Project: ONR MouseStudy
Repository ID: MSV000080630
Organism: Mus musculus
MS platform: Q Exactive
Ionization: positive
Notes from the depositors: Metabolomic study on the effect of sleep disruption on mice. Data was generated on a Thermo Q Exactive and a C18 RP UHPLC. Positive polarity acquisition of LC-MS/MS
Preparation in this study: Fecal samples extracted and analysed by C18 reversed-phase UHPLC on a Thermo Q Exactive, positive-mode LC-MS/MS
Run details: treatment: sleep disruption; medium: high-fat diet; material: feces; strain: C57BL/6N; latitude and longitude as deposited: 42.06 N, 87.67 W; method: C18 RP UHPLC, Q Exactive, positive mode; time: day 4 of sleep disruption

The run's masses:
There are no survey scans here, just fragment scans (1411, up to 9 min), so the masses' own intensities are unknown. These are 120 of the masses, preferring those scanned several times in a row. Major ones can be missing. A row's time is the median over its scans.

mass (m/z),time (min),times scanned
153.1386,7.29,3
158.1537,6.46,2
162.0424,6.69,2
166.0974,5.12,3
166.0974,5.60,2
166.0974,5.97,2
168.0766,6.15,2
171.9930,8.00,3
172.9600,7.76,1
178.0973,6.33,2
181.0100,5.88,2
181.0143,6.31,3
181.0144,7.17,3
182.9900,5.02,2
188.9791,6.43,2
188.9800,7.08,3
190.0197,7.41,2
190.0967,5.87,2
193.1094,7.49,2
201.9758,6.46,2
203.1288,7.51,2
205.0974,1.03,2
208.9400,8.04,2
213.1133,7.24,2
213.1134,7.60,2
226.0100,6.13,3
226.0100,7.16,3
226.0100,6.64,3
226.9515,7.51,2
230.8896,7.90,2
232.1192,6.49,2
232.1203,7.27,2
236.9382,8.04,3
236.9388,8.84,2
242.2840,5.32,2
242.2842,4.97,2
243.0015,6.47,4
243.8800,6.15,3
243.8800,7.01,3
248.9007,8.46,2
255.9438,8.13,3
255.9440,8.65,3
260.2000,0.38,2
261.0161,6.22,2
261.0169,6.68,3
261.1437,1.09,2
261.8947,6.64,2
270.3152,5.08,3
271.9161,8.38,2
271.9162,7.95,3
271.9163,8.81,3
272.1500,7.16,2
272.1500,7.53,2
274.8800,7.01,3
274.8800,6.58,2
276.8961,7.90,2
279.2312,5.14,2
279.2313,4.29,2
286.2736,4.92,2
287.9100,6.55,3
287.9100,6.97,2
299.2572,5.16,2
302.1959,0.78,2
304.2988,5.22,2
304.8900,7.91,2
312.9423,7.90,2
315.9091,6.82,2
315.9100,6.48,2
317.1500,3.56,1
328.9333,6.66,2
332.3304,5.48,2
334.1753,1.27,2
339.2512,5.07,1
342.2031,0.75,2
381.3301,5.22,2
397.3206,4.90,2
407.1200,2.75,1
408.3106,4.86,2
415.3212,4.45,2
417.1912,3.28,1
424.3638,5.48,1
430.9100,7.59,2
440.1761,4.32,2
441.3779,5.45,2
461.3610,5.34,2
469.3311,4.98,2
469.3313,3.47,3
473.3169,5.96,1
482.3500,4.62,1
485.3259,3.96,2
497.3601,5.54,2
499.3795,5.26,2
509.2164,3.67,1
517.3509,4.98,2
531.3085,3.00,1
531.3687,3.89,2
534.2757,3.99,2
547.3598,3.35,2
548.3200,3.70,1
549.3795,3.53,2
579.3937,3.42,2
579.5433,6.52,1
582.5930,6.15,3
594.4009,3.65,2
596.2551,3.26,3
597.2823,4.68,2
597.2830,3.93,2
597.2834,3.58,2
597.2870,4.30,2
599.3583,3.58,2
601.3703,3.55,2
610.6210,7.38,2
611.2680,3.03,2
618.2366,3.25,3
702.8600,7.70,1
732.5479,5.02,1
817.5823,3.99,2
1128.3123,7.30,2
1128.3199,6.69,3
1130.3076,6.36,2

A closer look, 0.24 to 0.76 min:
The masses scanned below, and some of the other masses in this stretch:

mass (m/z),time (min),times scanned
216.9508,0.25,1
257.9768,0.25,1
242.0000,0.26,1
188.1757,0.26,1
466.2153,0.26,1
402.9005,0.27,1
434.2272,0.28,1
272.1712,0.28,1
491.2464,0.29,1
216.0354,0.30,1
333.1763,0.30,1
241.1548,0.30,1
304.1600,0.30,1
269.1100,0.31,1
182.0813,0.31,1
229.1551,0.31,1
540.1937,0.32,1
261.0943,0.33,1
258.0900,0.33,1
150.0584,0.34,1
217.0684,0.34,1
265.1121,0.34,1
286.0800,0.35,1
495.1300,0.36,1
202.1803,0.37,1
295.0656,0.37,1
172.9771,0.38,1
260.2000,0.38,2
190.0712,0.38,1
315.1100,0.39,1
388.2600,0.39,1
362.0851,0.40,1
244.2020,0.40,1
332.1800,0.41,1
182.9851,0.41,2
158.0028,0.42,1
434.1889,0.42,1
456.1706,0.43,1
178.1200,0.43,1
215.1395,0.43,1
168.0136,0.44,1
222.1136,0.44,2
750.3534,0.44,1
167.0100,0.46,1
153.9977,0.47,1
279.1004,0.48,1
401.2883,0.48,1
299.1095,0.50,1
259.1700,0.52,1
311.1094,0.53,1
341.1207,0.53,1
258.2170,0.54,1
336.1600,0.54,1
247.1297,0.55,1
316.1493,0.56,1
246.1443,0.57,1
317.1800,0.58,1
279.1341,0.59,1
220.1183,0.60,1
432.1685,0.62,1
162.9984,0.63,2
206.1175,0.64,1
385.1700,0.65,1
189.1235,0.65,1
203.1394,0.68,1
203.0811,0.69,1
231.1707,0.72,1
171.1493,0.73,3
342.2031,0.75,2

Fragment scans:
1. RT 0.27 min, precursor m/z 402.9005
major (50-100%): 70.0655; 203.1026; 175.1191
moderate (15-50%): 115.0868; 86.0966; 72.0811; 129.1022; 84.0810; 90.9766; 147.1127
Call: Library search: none. No confident formula. Fragments with one fitting formula: 147.1127 C6H15N2O2+, 115.0868 C5H11N2O+, 86.0966 C5H12N+, 84.0810 C5H10N+, 72.0811 C4H10N+, 70.0655 C4H8N+. Often a marker: 84.0810 (lysine or pipecolate immonium), 70.0655 (proline immonium); isomers are possible.

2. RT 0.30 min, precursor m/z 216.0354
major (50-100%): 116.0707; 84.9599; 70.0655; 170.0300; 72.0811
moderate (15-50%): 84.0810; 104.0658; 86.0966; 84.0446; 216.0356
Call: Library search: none. No confident formula. Losses from the precursor: CH2O2 to 170.0300.

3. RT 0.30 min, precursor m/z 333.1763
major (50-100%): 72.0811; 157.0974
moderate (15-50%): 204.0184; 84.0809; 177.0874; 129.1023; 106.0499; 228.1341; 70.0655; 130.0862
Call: C13H25N4O6+; most likely C13H24N4O6 as [M+H]+. No structure assigned. Class: Polypeptides.
Peaks: 70.0655: C4H8N+; 72.0811: C4H10N+; 84.0809: C5H10N+; 106.0499: C3H8NO3+; 129.1023: C6H13N2O+; 130.0862: C6H12NO2+; 157.0974: C7H13N2O2+; 177.0874: C6H13N2O4+; 228.1341: C10H18N3O3+
Candidates for C13H24N4O6 [M+H]+, with the chance of each: CC(NC(=O)CNC(=O)C(N)C(C)C)C(=O)NC(CO)C(=O)O (in silico), p=0.16; none of these, p=0.84

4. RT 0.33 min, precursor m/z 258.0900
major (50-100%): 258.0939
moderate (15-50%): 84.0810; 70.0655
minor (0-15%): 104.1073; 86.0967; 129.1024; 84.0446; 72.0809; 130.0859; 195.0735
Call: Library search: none. Formula candidates: C10H16N3O3S+, score 0.38. Fragments with one fitting formula: 104.1073 C5H14NO+, 86.0967 C5H12N+, 84.0810 C5H10N+, 84.0446 C4H6NO+, 72.0809 C4H10N+, 70.0655 C4H8N+. Often a marker: 104.1073 (choline), 86.0967 (leucine or isoleucine immonium), 84.0810 (lysine or pipecolate immonium); isomers are possible.

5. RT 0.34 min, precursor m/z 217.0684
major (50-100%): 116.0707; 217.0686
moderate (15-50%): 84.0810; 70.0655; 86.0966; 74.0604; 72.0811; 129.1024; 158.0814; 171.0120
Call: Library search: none. No confident formula. Fragments with one fitting formula: 74.0604 C3H8NO+, 70.0655 C4H8N+. Often a marker: 70.0655 (proline immonium); isomers are possible.

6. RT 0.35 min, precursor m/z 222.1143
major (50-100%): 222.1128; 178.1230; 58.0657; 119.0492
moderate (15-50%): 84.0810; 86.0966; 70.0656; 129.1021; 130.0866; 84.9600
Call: Ion formula probably C12H16NO3+.
Peaks: 58.0657: C3H8N+; 70.0656: C4H8N+; 84.0810: C5H10N+; 86.0966: C5H12N+; 119.0492: C8H7O+; 130.0866: C6H12NO2+ loss of C6H4O; 178.1230: C11H16NO+ loss of CO2; 222.1128: C12H16NO3+ (precursor)

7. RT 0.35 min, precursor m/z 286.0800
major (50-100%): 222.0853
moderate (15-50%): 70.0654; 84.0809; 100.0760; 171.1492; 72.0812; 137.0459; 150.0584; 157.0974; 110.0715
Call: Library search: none. No confident formula. Fragments with one fitting formula: 84.0809 C5H10N+, 72.0812 C4H10N+, 70.0654 C4H8N+. Often a marker: 84.0809 (lysine or pipecolate immonium), 70.0654 (proline immonium); isomers are possible.

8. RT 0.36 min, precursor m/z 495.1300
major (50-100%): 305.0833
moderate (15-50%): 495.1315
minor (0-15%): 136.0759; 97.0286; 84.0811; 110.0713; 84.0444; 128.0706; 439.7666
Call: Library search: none. No confident formula. Fragments with one fitting formula: 84.0811 C5H10N+, 84.0444 C4H6NO+.

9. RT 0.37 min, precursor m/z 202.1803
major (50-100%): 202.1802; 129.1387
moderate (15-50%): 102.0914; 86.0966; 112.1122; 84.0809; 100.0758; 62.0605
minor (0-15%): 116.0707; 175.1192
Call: C11H24NO2+; most likely C11H23NO2 as [M+H]+. No structure assigned.
Peaks: 62.0605: C2H8NO+; 84.0809: C5H10N+; 86.0966: C5H12N+; 100.0758: C5H10NO+; 102.0914: C5H12NO+; 112.1122: C7H14N+ loss of C4H10O2; 116.0707: C5H10NO2+ loss of C6H14; 202.1802: C11H24NO2+ (precursor)

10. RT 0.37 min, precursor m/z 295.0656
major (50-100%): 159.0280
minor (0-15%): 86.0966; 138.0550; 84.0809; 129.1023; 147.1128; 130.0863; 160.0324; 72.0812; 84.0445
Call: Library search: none. No confident formula. Fragments with one fitting formula: 86.0966 C5H12N+, 84.0809 C5H10N+.

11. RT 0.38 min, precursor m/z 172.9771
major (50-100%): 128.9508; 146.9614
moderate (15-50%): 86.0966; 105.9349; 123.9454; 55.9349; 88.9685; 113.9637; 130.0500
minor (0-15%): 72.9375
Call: Likely inorganic or metal-containing ion.

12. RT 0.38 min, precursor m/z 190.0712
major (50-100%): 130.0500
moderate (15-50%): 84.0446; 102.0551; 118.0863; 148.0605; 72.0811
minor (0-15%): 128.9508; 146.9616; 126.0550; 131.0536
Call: Likely N-acetyl-dl-glutamic acid, CC(=O)NC(CCC(=O)O)C(=O)O (C7H11NO5, [M+H]+). Class: Carboxylic acids and derivatives.
Peaks: 72.0811: C4H10N+; 84.0446: C4H6NO+; 102.0551: C4H8NO2+ loss of C3H4O3; 118.0863: C5H12NO2+ loss of C2O3; 126.0550: C6H8NO2+ loss of CH2O2 + H2O; 130.0500: C5H8NO3+ (piece *CC(NC(C)=O)C(=O)O); 148.0605: C5H10NO4+ loss of C2H2O
Candidates for C7H11NO5 [M+H]+, with the chance of each: N-acetyl-dl-glutamic acid, CC(=O)NC(CCC(=O)O)C(=O)O, p=0.85; none of these, p=0.15

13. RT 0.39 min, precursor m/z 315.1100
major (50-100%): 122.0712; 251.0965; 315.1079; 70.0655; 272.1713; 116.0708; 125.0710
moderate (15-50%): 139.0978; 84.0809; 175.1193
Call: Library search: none. Formula candidates: C12H19N4O4S+, score 0.09. Fragments with one fitting formula: 116.0708 C5H10NO2+, 84.0809 C5H10N+, 70.0655 C4H8N+. Often a marker: 84.0809 (lysine or pipecolate immonium), 70.0655 (proline immonium); isomers are possible.

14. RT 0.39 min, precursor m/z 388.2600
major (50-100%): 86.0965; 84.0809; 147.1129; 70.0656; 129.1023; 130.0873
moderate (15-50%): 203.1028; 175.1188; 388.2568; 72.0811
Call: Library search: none. Formula candidates: C22H34N3O3+, score 0.23. Fragments with one fitting formula: 130.0873 C6H12NO2+, 86.0965 C5H12N+, 84.0809 C5H10N+, 72.0811 C4H10N+, 70.0656 C4H8N+. Often a marker: 86.0965 (leucine or isoleucine immonium), 84.0809 (lysine or pipecolate immonium), 70.0656 (proline immonium); isomers are possible.

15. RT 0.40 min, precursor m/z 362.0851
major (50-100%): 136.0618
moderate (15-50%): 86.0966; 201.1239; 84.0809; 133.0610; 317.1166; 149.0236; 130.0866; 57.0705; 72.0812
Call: C11H17N5O7P+; most likely C11H16N5O7P as [M+H]+. No structure assigned.
Peaks: 57.0705: C4H9+; 72.0812: C4H10N+; 84.0809: C5H10N+; 86.0966: C5H12N+; 130.0866: C6H12NO2+; 133.0610: C4H9N2O3+; 136.0618: C5H6N5+; 149.0236: C8H5O3+; 201.1239: C9H17N2O3+
Candidates for C11H16N5O7P [M+H]+, with the chance of each: COP(=O)(O)OCC1OC(n2cnc3c(N)ncnc32)C(O)C1O, p=0.18; 2'-O-methyladenosine 5'-monophosphate, COC1C(O)C(COP(=O)(O)O)OC1n1cnc2c(N)ncnc21, p=0.06; none of these, p=0.76

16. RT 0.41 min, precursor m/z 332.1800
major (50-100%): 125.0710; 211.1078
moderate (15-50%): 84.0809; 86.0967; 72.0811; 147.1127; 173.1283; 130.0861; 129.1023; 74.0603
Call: Ion formula probably C14H26N3O6+.
Peaks: 72.0811: C4H10N+; 74.0603: C3H8NO+; 84.0809: C5H10N+; 86.0967: C5H12N+; 125.0710: C6H9N2O+; 129.1023: C6H13N2O+; 130.0861: C6H12NO2+; 147.1127: C6H15N2O2+; 173.1283: C8H17N2O2+; 211.1078: C10H15N2O3+

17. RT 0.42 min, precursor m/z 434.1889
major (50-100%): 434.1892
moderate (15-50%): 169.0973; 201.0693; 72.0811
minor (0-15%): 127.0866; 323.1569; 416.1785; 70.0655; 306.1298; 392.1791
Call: C17H32N5O4S2+; most likely C17H31N5O4S2 as [M+H]+. No structure assigned. Class: Carboxylic acids and derivatives.
Peaks: 70.0655: C4H8N+; 72.0811: C4H10N+; 127.0866: C6H11N2O+; 169.0973: C8H13N2O2+; 306.1298: C12H24N3O2S2+; 323.1569: C12H27N4O2S2+; 392.1791: C15H30N5O3S2+ loss of C2H2O; 416.1785: C17H30N5O3S2+ loss of H2O; 434.1892: C17H32N5O4S2+ (precursor)

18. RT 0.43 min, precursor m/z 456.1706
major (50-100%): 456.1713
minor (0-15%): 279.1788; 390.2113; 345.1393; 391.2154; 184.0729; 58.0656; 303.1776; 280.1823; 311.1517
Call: Elutes with scan 17, and the two masses fit one molecule, C17H31N5O4S2, as [M+H]+ there and [M+Na]+ here. That would make the ion C17H31N5NaO4S2+.
Peaks: 58.0656: C3H8N+; 279.1788: C12H24N4NaO2+; 303.1776: C14H24N4NaO2+; 390.2113: C17H29N5NaO4+ loss of H2S2; 456.1713: C17H31N5NaO4S2+ (precursor)

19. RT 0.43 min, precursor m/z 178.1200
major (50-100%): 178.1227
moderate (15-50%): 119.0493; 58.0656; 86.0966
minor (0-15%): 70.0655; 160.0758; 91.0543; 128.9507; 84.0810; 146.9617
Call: C11H16NO+; most likely C11H15NO as [M+H]+. No structure assigned.
Peaks: 58.0656: C3H8N+; 70.0655: C4H8N+; 84.0810: C5H10N+ loss of C6H6O; 86.0966: C5H12N+ loss of C6H4O; 91.0543: C7H7+ loss of C4H9NO; 119.0493: C8H7O+ loss of C3H9N; 178.1227: C11H16NO+ (precursor)

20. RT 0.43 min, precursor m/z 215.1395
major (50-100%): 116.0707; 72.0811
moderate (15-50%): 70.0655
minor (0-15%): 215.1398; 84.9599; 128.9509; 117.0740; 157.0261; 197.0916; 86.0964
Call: Likely Valylproline, CC(C)C(N)C(=O)N1CCCC1C(=O)O or a close isomer (C10H18N2O3, [M+H]+). Class: Carboxylic acids and derivatives.
Peaks: 70.0655: C4H8N+; 72.0811: C4H10N+; 86.0964: C5H12N+; 116.0707: C5H10NO2+ loss of C5H9NO; 215.1398: C10H19N2O3+ (precursor)

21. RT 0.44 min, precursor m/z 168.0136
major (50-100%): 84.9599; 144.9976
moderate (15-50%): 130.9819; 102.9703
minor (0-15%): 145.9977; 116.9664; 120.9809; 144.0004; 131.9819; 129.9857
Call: Likely inorganic or metal-containing ion.

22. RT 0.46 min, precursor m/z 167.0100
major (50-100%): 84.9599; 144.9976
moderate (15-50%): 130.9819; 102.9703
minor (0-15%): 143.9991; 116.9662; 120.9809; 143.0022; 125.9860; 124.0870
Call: Likely inorganic or metal-containing ion.

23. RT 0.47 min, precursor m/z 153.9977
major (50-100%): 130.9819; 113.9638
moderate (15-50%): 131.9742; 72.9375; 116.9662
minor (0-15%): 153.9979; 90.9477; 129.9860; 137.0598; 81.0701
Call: Likely inorganic or metal-containing ion.

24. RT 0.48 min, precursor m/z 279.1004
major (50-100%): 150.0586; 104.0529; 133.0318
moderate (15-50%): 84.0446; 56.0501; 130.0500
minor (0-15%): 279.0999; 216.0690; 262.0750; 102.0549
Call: [M+H]+ of gamma-Glutamylmethionine (C10H18N2O5S); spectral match. C(CSC)C(N=C(O)CCC(N)C(=O)O)C(=O)O.
Peaks: 56.0501: C3H6N+; 84.0446: C4H6NO+; 102.0549: C4H8NO2+ (piece *CCC(N)C(=O)O); 104.0529: C4H10NS+; 130.0500: C5H8NO3+; 133.0318: C5H9O2S+ (piece *C(CCSC)C(=O)O); 150.0586: C5H12NO2S+; 216.0690: C9H14NO3S+ loss of CH5NO2; 262.0750: C10H16NO5S+ loss of NH3; 279.0999: C10H19N2O5S+ (precursor)

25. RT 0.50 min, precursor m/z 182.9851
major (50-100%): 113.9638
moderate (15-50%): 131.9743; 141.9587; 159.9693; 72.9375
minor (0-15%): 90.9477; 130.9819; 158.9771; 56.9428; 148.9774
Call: Likely inorganic or metal-containing ion.

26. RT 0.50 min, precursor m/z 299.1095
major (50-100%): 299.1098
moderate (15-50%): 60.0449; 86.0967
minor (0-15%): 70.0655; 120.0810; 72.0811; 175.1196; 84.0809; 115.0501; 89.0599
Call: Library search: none. Formula candidates: C10H15N6O5+, score 0.32. Fragments with one fitting formula: 115.0501 C4H7N2O2+, 89.0599 C4H9O2+, 86.0967 C5H12N+, 84.0809 C5H10N+, 72.0811 C4H10N+, 70.0655 C4H8N+, 60.0449 C2H6NO+. Often a marker: 89.0599 (polyethylene glycol unit), 86.0967 (leucine or isoleucine immonium), 84.0809 (lysine or pipecolate immonium); isomers are possible.

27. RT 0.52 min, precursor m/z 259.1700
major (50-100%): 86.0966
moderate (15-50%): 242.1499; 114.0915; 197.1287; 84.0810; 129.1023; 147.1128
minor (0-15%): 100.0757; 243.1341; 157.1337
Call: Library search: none. No confident formula. Fragments with one fitting formula: 86.0966 C5H12N+, 84.0810 C5H10N+. Often a marker: 86.0966 (leucine or isoleucine immonium), 84.0810 (lysine or pipecolate immonium); isomers are possible.

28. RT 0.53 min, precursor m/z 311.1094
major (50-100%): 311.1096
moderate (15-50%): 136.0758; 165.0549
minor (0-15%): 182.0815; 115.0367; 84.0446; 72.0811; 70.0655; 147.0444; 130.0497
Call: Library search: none. No confident formula. Fragments with one fitting formula: 130.0497 C5H8NO3+, 84.0446 C4H6NO+, 72.0811 C4H10N+, 70.0655 C4H8N+. Often a marker: 84.0446 (glutamate or glutamine fragment), 70.0655 (proline immonium); isomers are possible.

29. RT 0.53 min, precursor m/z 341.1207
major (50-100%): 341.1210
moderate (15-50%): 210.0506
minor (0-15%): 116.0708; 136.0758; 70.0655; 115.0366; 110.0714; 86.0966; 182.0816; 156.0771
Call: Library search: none. No confident formula. Fragments with one fitting formula: 116.0708 C5H10NO2+, 86.0966 C5H12N+, 70.0655 C4H8N+. Often a marker: 86.0966 (leucine or isoleucine immonium), 70.0655 (proline immonium); isomers are possible.

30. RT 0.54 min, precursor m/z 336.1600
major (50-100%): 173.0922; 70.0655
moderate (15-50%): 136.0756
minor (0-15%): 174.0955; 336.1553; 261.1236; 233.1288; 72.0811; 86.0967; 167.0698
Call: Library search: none. No confident formula. Fragments with one fitting formula: 72.0811 C4H10N+, 70.0655 C4H8N+. Often a marker: 70.0655 (proline immonium); isomers are possible.

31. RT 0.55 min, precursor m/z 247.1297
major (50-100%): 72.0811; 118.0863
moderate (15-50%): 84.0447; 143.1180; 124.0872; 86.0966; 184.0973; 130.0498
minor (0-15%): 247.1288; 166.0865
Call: Tentatively gamma-glutamylvaline, CC(C)C(NC(=O)CCC(N)C(=O)O)C(=O)O (C10H18N2O5, [M+H]+).
Peaks: 72.0811: C4H10N+; 84.0447: C4H6NO+; 86.0966: C5H12N+; 118.0863: C5H12NO2+; 130.0498: C5H8NO3+; 143.1180: C7H15N2O+; 166.0865: C9H12NO2+; 184.0973: C9H14NO3+ loss of CH5NO2; 247.1288: C10H19N2O5+ (precursor)
Candidates for C10H18N2O5 [M+H]+, with the chance of each: gamma-glutamylvaline, CC(C)C(NC(=O)CCC(N)C(=O)O)C(=O)O, p=0.63; 2-amino-5-[[(1S)-1-carboxybutyl]amino]-5-oxopentanoic acid, CCCC(NC(=O)CCC(N)C(=O)O)C(=O)O, p=0.04; none of these, p=0.33

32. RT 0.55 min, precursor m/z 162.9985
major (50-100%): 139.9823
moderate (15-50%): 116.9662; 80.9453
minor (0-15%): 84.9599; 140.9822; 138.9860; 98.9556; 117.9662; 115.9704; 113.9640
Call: Likely inorganic or metal-containing ion.

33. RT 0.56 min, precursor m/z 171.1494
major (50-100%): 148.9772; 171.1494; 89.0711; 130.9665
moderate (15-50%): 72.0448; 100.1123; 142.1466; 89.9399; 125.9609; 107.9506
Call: C9H19N2O+; most likely C9H18N2O as [M+H]+. No structure assigned.

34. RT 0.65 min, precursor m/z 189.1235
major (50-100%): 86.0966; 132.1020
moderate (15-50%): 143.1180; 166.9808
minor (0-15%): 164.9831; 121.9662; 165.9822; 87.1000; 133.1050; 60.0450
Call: C8H17N2O3+; most likely C8H16N2O3 as [M+H]+. No structure assigned. A better scan would help confirm this.
Peaks: 60.0450: C2H6NO+; 86.0966: C5H12N+; 132.1020: C6H14NO2+ loss of C2H3NO; 143.1180: C7H15N2O+ loss of CH2O2
Candidates for C8H16N2O3 [M+H]+, with the chance of each: Gly-Leu, CC(C)CC(NC(=O)CN)C(=O)O, p=0.19; Gly-Ile, CCC(C)C(NC(=O)CN)C(=O)O, p=0.14; none of these, p=0.67

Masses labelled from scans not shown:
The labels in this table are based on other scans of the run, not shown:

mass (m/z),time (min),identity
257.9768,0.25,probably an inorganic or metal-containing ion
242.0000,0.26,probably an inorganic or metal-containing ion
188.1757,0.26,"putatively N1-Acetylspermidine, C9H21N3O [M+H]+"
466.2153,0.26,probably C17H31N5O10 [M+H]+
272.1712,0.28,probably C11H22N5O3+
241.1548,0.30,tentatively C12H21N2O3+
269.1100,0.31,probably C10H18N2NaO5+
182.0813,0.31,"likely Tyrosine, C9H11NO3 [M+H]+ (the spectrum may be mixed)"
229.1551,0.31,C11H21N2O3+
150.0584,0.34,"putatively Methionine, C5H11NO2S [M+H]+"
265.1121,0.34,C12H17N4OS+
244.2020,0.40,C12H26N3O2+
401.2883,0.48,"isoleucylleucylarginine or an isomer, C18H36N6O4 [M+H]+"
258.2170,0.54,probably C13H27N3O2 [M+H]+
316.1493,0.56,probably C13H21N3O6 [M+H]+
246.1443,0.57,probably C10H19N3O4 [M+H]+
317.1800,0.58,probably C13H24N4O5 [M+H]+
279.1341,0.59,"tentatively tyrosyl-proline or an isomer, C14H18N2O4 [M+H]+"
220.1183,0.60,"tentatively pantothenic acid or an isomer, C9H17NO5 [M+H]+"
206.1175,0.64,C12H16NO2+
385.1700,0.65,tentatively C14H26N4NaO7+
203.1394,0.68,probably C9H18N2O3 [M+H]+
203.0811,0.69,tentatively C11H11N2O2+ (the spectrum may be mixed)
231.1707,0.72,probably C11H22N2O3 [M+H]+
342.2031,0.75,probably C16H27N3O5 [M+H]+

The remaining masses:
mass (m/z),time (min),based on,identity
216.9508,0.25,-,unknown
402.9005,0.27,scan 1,unknown
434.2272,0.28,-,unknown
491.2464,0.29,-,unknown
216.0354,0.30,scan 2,unknown
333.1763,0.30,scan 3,probably C13H24N4O6 [M+H]+
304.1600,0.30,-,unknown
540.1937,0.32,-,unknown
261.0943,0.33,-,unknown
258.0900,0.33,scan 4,unknown
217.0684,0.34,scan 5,unknown
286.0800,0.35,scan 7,unknown
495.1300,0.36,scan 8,unknown
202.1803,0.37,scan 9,probably C11H23NO2 [M+H]+
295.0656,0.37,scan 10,unknown
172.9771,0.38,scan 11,probably an inorganic or metal-containing ion
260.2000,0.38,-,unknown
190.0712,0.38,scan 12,"likely N-acetyl-dl-glutamic acid, C7H11NO5 [M+H]+"
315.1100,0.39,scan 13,unknown
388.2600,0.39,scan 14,unknown
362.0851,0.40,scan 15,probably C11H16N5O7P [M+H]+
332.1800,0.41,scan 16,tentatively C14H26N3O6+
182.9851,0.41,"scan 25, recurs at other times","probably an inorganic or metal-containing ion (perhaps background, or a peak's tail)"
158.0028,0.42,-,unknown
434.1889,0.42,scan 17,probably C17H31N5O4S2 [M+H]+
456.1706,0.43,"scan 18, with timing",probably [M+Na]+ of the molecule that gives 434.1889 (C17H31N5O4S2)
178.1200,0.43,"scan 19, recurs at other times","probably C11H15NO [M+H]+ (perhaps background, or a peak's tail)"
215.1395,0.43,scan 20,"likely Valylproline or an isomer, C10H18N2O3 [M+H]+"
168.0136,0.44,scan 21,probably an inorganic or metal-containing ion
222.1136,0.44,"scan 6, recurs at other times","tentatively C12H16NO3+ (perhaps background, or a peak's tail)"
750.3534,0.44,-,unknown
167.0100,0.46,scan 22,probably an inorganic or metal-containing ion
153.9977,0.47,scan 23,probably an inorganic or metal-containing ion
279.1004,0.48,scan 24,"putatively gamma-Glutamylmethionine, C10H18N2O5S [M+H]+"
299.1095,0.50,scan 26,unknown
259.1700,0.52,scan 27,unknown
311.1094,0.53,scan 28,unknown
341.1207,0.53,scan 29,unknown
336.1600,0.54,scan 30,unknown
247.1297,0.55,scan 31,"tentatively gamma-glutamylvaline, C10H18N2O5 [M+H]+"
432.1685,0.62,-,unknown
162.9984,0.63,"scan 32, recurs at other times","probably an inorganic or metal-containing ion (perhaps background, or a peak's tail)"
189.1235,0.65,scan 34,probably C8H16N2O3 [M+H]+
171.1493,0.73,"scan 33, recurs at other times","probably C9H18N2O [M+H]+ (perhaps background, or a peak's tail)"

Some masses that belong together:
- At 0.42 min, 2 masses probably come from one molecule, C17H31N5O4S2: 434.1889 [M+H]+ and 456.1706 [M+Na]+.